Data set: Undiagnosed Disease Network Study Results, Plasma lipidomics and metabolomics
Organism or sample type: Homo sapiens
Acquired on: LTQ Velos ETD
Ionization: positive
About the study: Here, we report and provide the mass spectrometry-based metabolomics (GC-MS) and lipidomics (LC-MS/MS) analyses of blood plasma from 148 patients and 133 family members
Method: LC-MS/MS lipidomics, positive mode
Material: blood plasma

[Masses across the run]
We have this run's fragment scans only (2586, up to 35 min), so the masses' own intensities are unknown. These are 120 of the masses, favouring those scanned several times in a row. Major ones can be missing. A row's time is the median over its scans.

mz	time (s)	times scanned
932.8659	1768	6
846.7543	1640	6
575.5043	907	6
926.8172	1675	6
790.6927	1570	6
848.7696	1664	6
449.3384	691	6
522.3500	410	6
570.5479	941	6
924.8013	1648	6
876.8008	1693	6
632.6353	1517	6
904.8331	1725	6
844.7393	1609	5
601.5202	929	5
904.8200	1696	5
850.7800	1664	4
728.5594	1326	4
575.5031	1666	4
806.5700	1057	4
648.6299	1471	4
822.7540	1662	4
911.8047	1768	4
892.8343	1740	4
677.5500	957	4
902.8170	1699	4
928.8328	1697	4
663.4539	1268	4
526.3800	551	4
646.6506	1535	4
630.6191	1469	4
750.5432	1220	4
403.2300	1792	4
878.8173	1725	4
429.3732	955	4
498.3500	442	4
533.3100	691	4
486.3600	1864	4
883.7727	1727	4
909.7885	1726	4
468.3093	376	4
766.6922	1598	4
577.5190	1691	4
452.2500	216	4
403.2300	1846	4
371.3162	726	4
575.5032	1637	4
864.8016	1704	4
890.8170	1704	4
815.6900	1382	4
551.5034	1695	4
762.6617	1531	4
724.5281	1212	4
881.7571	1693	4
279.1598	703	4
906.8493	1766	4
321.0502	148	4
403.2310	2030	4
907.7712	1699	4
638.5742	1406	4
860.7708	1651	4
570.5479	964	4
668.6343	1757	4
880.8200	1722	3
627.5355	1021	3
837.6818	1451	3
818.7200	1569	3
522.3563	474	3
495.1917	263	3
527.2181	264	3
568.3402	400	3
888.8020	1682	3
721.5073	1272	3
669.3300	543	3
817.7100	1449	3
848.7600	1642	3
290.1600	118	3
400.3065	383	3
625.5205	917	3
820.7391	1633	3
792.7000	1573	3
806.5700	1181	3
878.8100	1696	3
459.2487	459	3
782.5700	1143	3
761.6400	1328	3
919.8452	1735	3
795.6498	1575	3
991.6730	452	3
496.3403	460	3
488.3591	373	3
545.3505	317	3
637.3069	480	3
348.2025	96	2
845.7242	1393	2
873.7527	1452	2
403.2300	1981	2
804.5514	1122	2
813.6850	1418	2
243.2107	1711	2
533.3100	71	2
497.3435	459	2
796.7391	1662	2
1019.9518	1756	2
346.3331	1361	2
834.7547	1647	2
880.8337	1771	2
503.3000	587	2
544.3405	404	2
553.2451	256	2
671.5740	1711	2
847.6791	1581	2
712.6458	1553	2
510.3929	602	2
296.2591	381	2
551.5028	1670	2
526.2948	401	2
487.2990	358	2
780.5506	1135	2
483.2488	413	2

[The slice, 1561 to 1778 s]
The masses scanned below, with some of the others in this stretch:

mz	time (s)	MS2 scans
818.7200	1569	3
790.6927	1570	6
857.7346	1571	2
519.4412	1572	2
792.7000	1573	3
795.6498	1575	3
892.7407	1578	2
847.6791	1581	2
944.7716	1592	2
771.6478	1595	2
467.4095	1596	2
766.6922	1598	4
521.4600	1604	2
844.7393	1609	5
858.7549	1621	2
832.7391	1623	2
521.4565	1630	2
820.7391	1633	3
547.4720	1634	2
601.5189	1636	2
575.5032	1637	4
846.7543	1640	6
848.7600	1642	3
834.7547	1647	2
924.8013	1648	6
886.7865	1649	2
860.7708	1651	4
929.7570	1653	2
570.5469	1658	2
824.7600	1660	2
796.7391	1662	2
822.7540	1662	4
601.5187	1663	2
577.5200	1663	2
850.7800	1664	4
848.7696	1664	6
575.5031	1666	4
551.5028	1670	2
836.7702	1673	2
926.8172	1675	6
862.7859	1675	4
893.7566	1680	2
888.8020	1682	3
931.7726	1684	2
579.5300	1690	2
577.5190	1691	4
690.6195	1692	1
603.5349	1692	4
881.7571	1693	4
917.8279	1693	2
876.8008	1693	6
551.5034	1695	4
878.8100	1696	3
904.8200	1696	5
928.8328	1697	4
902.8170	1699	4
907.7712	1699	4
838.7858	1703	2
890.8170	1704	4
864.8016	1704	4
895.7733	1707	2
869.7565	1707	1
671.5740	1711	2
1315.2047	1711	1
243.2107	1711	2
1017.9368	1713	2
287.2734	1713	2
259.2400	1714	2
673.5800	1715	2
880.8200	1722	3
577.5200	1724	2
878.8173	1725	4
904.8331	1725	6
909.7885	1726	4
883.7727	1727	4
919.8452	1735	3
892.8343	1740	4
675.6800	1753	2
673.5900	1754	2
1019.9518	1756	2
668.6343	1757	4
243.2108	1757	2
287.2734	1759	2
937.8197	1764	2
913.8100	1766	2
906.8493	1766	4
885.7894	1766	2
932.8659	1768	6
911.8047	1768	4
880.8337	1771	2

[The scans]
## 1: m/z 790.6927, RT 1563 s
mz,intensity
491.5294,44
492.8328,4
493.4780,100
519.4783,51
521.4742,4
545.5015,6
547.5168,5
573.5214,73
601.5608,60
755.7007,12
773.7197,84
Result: The ion is C49H92NO6+. A better scan would help confirm this.

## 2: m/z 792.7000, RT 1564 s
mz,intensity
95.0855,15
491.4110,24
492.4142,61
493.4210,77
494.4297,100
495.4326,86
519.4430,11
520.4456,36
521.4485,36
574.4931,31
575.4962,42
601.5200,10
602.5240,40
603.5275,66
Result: Ion formula probably C49H92NO6+. The selected precursor is its M+2 isotope peak.

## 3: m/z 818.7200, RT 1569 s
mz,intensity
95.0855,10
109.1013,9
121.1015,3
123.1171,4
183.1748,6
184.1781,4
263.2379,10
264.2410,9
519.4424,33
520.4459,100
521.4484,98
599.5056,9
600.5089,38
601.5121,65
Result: Ion formula probably C51H94NO6+. The selected precursor is its M+2 isotope peak.

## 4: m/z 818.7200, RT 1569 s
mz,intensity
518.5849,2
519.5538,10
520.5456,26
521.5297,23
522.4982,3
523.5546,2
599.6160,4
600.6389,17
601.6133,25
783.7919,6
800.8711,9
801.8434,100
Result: Ion formula probably C51H94NO6+. The selected precursor is its M+2 isotope peak.

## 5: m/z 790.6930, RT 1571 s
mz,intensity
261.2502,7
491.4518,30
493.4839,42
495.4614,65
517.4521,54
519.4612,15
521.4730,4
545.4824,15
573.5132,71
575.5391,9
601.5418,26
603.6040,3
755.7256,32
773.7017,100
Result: The ion is C49H92NO6+. A better scan would help confirm this.

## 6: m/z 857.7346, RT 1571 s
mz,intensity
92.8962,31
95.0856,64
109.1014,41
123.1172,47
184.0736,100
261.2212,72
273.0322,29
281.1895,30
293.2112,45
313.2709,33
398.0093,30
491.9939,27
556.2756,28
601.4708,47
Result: Small ions: 123.1172 C9H15+, 109.1014 C8H13+, 95.0856 C7H11+. No formula scored well. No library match.

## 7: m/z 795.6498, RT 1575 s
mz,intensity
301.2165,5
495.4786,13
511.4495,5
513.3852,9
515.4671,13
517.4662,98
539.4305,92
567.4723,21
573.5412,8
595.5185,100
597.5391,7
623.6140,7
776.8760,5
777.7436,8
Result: The ion is C49H88NaO6+. A better scan would help confirm this.

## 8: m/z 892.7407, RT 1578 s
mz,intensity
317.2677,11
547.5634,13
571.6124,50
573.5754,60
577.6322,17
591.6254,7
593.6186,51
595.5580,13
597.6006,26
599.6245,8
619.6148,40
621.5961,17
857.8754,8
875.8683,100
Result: Ion formula probably C57H98NO6+.

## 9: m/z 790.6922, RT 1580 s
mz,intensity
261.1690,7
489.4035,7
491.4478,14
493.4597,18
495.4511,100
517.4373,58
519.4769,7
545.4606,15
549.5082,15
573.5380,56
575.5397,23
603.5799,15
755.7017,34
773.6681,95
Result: Ion formula probably C49H92NO6+.

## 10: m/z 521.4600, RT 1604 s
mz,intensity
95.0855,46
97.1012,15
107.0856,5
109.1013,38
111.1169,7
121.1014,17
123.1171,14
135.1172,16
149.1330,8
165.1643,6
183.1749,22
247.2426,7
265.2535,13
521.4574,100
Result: C33H61O4+; most likely C33H62O5 as [M+H-H2O]+. No structure assigned. (p = 0.95). Likely class: Glycerolipids.
Peak assignments:
521.4574 C33H61O4+ precursor
265.2535 C18H33O+
247.2426 C18H31+
183.1749 C12H23O+
165.1643 C12H21+
149.1330 C11H17+
135.1172 C10H15+
123.1171 C9H15+
121.1014 C9H13+
111.1169 C8H15+
109.1013 C8H13+
107.0856 C8H11+
97.1012 C7H13+
95.0855 C7H11+

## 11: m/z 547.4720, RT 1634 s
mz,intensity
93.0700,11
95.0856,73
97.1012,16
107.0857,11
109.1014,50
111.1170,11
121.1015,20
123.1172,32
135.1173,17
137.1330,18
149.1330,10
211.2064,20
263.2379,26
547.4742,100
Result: The ion is C35H63O4+. (p = 0.97). Likely class: Glycerolipids.
Peak assignments:
547.4742 C35H63O4+ precursor
263.2379 C18H31O+
211.2064 C14H27O+
149.1330 C11H17+
137.1330 C10H17+
135.1173 C10H15+
123.1172 C9H15+
121.1015 C9H13+
111.1170 C8H15+
109.1014 C8H13+
107.0857 C8H11+
97.1012 C7H13+
95.0856 C7H11+
93.0700 C7H9+

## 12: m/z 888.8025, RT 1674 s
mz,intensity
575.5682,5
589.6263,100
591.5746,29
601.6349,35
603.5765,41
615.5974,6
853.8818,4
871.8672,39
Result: Ion formula probably C56H106NO6+.
Peak assignments:
591.5746 C39H75O3+
589.6263 C41H81O+

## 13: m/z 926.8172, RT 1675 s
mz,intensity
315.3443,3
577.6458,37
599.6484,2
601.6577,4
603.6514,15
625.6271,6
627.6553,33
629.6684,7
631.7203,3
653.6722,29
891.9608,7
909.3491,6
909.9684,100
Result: Ion formula probably C59H108NO6+. A better scan would help confirm this.

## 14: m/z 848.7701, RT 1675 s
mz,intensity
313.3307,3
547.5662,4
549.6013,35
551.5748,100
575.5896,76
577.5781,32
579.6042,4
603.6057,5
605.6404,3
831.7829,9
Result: The ion is C53H102NO6+. A better scan would help confirm this. (p = 0.98).
Peak assignments:
603.6057 C41H79O2+
551.5748 C37H75O2+

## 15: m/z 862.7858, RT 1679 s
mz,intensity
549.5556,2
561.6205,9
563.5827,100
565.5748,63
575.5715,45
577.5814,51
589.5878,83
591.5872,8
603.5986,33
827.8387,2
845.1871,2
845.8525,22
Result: The ion is C54H104NO6+. A better scan would help confirm this.

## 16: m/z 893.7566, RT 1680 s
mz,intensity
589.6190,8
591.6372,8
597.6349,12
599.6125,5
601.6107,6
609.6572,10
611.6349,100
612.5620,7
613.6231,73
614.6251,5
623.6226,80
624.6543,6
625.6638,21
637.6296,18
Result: The ion is C56H102NaO6+. A better scan would help confirm this.

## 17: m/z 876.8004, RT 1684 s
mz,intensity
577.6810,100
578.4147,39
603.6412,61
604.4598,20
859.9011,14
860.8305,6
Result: The ion is C55H106NO6+. A better scan would help confirm this.

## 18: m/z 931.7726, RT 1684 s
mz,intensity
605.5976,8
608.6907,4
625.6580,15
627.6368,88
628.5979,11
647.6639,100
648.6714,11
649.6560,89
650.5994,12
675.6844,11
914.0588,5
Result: The ion is C59H104NaO6+. A better scan would help confirm this.

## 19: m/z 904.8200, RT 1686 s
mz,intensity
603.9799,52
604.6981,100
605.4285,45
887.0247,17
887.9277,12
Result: Ion formula probably C57H108NO6+. The selected precursor is its M+2 isotope peak.

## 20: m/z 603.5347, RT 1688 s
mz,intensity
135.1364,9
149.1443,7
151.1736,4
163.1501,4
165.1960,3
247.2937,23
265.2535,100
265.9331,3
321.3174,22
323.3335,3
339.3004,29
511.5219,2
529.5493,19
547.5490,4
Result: Ion formula probably C39H71O4+. (p = 0.80).
Peak assignments:
321.3174 C22H41O+
265.2535 C18H33O+

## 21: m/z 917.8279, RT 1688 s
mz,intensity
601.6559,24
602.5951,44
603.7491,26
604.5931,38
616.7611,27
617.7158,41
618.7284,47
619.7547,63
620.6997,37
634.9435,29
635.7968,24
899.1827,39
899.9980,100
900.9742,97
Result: Ion formula probably C57H109N2O6+. A better scan would help confirm this.

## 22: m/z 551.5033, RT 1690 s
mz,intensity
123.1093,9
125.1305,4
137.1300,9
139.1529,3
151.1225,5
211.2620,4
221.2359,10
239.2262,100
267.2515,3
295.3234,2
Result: The ion is C35H67O4+. A better scan would help confirm this.

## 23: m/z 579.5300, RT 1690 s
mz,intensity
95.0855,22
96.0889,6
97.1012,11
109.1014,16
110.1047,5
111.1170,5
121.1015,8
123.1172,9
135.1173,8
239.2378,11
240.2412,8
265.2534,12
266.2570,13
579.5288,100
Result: Small ions: 135.1173 C10H15+, 123.1172 C9H15+, 121.1015 C9H13+, 111.1170 C8H15+, 109.1014 C8H13+, 97.1012 C7H13+, 95.0855 C7H11+. No formula scored well. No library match.

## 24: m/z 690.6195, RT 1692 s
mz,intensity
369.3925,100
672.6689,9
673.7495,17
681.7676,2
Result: Ion formula probably C47H80NO2+. Much of the strong signal is not assigned to this ion.

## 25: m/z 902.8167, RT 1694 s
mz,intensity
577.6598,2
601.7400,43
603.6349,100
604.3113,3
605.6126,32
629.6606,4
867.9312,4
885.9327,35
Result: Ion formula probably C57H108NO6+. A better scan would help confirm this. (p = 0.74).
Peak assignments:
629.6606 C44H85O+

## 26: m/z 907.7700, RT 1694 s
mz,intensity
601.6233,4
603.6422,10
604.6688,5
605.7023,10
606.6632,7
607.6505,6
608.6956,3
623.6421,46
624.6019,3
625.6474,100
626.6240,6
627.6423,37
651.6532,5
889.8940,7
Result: C57H104NaO6+; most likely C57H104O6 as [M+Na]+. No structure assigned. A better scan would help confirm this. (p = 0.91).
Peak assignments:
625.6474 C41H85O3+
603.6422 C42H83O+

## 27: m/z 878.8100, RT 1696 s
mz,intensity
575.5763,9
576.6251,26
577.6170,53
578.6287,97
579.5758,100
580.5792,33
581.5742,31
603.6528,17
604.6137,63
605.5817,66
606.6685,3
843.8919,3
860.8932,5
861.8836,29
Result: Ion formula probably C55H106NO6+. The selected precursor is its M+2 isotope peak.

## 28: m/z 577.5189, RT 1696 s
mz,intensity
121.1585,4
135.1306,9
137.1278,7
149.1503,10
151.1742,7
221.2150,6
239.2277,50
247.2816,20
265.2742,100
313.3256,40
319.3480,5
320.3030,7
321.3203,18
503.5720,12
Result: The ion is C37H69O4+. A better scan would help confirm this.

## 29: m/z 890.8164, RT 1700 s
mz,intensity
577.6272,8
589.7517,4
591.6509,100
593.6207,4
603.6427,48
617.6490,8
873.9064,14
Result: The ion is C56H108NO6+. A better scan would help confirm this.

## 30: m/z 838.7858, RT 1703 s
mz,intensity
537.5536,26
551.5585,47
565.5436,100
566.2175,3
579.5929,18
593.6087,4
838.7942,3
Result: Ion formula probably C52H104NO6+. (p = 0.85)

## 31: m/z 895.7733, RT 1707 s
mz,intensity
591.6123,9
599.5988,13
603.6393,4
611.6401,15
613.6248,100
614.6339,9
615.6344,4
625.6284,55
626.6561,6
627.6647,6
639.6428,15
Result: C56H104NaO6+; most likely C56H104O6 as [M+Na]+. No structure assigned. A better scan would help confirm this. (p = 0.92).
Peak assignments:
613.6248 C41H82NaO+
599.5988 C38H79O4+

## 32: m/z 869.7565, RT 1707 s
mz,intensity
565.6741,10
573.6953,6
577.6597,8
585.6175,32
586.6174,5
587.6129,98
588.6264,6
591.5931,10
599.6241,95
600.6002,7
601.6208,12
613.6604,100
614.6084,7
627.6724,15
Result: C54H102NaO6+; most likely C54H102O6 as [M+Na]+. No structure assigned. A better scan would help confirm this. (p = 0.88)

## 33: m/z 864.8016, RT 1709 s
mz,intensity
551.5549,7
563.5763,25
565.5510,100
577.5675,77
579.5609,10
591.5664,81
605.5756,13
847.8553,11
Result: Elutes with scan 32, and the two masses fit one molecule, C54H102O6, as [M+Na]+ there and [M+NH4]+ here. That would make the ion C54H106NO6+.

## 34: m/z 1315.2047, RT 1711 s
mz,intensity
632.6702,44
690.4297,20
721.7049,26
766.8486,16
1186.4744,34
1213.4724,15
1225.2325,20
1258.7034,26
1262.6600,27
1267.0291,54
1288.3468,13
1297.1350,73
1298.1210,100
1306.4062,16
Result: Ion formula probably C90H156NO4+. This ion alone may not settle the call.

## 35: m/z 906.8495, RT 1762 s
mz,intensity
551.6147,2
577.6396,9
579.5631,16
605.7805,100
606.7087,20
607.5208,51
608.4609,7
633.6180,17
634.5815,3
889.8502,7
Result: The ion is C57H112NO6+. A better scan would help confirm this.

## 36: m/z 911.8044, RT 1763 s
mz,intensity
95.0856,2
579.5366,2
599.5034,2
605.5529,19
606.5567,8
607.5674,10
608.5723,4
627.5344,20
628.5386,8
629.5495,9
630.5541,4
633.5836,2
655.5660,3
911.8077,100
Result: C57H108NaO6+; most likely C57H108O6 as [M+Na]+. No structure assigned. (p = 0.87). Likely class: Glycerolipids.
Peak assignments:
911.8077 C57H108NaO6+ precursor
655.5660 C41H76NaO4+
627.5344 C39H72NaO4+
605.5529 C39H73O4+
599.5034 C37H68NaO4+
579.5366 C37H71O4+
95.0856 C7H11+

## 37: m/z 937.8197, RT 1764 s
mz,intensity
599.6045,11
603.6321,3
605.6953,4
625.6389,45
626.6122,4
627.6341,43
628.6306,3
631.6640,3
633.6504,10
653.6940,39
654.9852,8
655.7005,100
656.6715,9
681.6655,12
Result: The ion is C59H110NaO6+. A better scan would help confirm this.

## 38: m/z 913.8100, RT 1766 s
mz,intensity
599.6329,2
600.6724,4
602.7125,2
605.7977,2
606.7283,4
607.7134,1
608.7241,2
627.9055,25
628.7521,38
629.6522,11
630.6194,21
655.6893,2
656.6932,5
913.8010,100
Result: Ion formula probably C57H108NaO6+. The selected precursor is its M+2 isotope peak.

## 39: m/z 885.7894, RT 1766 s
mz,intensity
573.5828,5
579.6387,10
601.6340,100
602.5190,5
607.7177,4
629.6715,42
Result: The ion is C55H106NaO6+. A better scan would help confirm this.

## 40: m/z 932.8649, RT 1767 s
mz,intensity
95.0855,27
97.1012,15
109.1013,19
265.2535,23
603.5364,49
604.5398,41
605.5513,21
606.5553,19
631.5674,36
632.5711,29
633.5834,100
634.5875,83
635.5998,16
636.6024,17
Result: Lipid: TG 56:2 (C59H110O6, [M+NH4]+). Only the total of carbons and double bonds is known.
Peak assignments:
635.5998 C41H79O4+
633.5834 C41H77O4+
631.5674 C41H75O4+
605.5513 C39H73O4+
603.5364 C39H71O4+
265.2535 C18H33O+
109.1013 C8H13+
97.1012 C7H13+
95.0855 C7H11+

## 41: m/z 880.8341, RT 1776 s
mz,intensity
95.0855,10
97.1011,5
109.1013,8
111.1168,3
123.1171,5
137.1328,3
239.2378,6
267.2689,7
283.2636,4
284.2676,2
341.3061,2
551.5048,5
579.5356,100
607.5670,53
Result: Level 3: TG 52:0 | C55H106O6 | [M+NH4]+. Only the total of carbons and double bonds is known.
Peak assignments:
607.5670 C39H75O4+
579.5356 C37H71O4+
551.5048 C35H67O4+
267.2689 C18H35O+
239.2378 C16H31O+
123.1171 C9H15+
109.1013 C8H13+
97.1011 C7H13+
95.0855 C7H11+

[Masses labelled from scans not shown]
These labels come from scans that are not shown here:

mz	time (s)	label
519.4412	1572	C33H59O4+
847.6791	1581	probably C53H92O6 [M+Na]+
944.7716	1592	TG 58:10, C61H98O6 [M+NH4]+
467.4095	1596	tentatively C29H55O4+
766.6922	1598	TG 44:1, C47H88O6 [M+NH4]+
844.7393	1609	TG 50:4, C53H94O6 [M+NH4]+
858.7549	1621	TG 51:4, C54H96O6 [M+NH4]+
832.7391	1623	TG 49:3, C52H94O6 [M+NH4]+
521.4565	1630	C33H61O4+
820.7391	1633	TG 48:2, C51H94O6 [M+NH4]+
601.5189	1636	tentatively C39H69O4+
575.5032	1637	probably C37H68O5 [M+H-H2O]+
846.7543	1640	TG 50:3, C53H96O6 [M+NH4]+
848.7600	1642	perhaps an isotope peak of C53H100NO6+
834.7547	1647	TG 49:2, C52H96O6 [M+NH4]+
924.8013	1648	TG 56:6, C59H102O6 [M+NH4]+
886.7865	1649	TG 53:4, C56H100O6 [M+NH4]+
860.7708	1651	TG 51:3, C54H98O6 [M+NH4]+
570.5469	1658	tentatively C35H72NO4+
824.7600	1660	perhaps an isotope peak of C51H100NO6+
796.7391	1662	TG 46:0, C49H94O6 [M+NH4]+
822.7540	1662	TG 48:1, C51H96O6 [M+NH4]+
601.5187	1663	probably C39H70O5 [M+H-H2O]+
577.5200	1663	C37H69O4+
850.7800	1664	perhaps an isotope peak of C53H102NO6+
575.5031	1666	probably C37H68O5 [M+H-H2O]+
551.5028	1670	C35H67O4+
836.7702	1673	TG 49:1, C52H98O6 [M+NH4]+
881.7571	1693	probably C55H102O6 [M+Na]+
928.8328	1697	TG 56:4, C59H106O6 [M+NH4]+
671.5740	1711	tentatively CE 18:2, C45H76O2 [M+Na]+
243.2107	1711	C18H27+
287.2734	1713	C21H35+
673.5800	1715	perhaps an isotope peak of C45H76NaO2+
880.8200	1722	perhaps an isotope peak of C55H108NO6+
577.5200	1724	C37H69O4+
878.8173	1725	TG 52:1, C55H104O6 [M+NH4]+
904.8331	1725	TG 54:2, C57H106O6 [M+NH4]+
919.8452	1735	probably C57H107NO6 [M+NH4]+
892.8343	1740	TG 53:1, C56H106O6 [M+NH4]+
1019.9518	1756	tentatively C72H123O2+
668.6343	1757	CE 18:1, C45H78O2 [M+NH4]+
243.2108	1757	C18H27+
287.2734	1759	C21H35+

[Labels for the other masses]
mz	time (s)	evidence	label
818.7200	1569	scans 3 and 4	perhaps an isotope peak of C51H94NO6+
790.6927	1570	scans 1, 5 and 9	probably C49H92NO6+
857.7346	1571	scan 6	unknown
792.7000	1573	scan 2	perhaps an isotope peak of C49H92NO6+
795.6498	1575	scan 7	probably C49H88NaO6+
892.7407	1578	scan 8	tentatively C57H98NO6+
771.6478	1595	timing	probably [M+Na]+ of the molecule that gives 766.6922 (TG 44:1)
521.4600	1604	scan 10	probably C33H62O5 [M+H-H2O]+
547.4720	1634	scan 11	C35H63O4+
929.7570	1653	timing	probably [M+Na]+ of the molecule that gives 924.8013 (TG 56:6)
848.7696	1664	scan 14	probably C53H102NO6+
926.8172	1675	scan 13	tentatively C59H108NO6+
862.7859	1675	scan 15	probably C54H104NO6+
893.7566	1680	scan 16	probably C56H102NaO6+
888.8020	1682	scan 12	tentatively C56H106NO6+
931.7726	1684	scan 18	probably C59H104NaO6+
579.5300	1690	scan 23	unknown
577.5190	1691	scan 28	probably C37H69O4+
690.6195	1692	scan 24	tentatively C47H80NO2+ (the spectrum may be mixed)
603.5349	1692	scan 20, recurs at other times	tentatively C39H71O4+ (perhaps background, or a peak's tail)
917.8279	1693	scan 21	tentatively C57H109N2O6+
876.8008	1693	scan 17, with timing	probably [M+NH4]+ of the molecule that gives 881.7571 (C55H102O6)
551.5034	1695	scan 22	probably C35H67O4+
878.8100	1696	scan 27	perhaps an isotope peak of C55H106NO6+
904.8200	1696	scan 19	perhaps an isotope peak of C57H108NO6+
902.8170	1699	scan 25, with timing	probably [M+NH4]+ of the molecule that gives 907.7712 (C57H104O6)
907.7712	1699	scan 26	probably C57H104O6 [M+Na]+
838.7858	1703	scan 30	tentatively C52H104NO6+
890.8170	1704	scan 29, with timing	probably [M+NH4]+ of the molecule that gives 895.7733 (C56H104O6)
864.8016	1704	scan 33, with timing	probably [M+NH4]+ of the molecule that gives 869.7565 (C54H102O6)
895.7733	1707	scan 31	probably C56H104O6 [M+Na]+
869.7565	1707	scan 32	probably C54H102O6 [M+Na]+
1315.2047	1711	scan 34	tentatively C90H156NO4+
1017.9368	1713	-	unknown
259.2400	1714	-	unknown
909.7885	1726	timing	probably [M+Na]+ of the molecule that gives 904.8331 (TG 54:2)
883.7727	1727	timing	probably [M+Na]+ of the molecule that gives 878.8173 (TG 52:1)
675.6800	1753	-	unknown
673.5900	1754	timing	probably [M+Na]+ of the molecule that gives 668.6343 (CE 18:1)
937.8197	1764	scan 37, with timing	probably [M+Na]+ of the molecule that gives 932.8659 (TG 56:2)
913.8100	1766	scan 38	perhaps an isotope peak of C57H108NaO6+
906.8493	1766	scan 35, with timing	probably [M+NH4]+ of the molecule that gives 911.8047 (C57H108O6)
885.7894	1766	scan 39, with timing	probably [M+Na]+ of the molecule that gives 880.8337 (TG 52:0)
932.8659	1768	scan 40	TG 56:2, C59H110O6 [M+NH4]+
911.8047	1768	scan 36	probably C57H108O6 [M+Na]+
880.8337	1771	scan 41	TG 52:0, C55H106O6 [M+NH4]+

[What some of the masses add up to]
- At 1598 s, 2 masses probably come from one molecule, TG 44:1 (C47H88O6): 766.6922 [M+NH4]+ and 771.6478 [M+Na]+.
- At 1648 s, 2 masses probably come from one molecule, TG 56:6 (C59H102O6): 924.8013 [M+NH4]+ and 929.7570 [M+Na]+.
- At 1693 s, 2 masses probably come from one molecule, C55H102O6: 881.7571 [M+Na]+ and 876.8008 [M+NH4]+.
- At 1699 s, 2 masses probably come from one molecule, C57H104O6: 907.7712 [M+Na]+ and 902.8170 [M+NH4]+.
- At 1707 s, 2 masses probably come from one molecule, C56H104O6: 895.7733 [M+Na]+ and 890.8170 [M+NH4]+.
- At 1707 s, 2 masses probably come from one molecule, C54H102O6: 869.7565 [M+Na]+ and 864.8016 [M+NH4]+.
- At 1725 s, 2 masses probably come from one molecule, TG 52:1 (C55H104O6): 878.8173 [M+NH4]+ and 883.7727 [M+Na]+.
- At 1725 s, 2 masses probably come from one molecule, TG 54:2 (C57H106O6): 904.8331 [M+NH4]+ and 909.7885 [M+Na]+.
- At 1757 s, 2 masses probably come from one molecule, CE 18:1 (C45H78O2): 668.6343 [M+NH4]+ and 673.5900 [M+Na]+.
- At 1768 s, 2 masses probably come from one molecule, TG 56:2 (C59H110O6): 932.8659 [M+NH4]+ and 937.8197 [M+Na]+.
- At 1768 s, 2 masses probably come from one molecule, C57H108O6: 911.8047 [M+Na]+ and 906.8493 [M+NH4]+.
- At 1771 s, 2 masses probably come from one molecule, TG 52:0 (C55H106O6): 880.8337 [M+NH4]+ and 885.7894 [M+Na]+.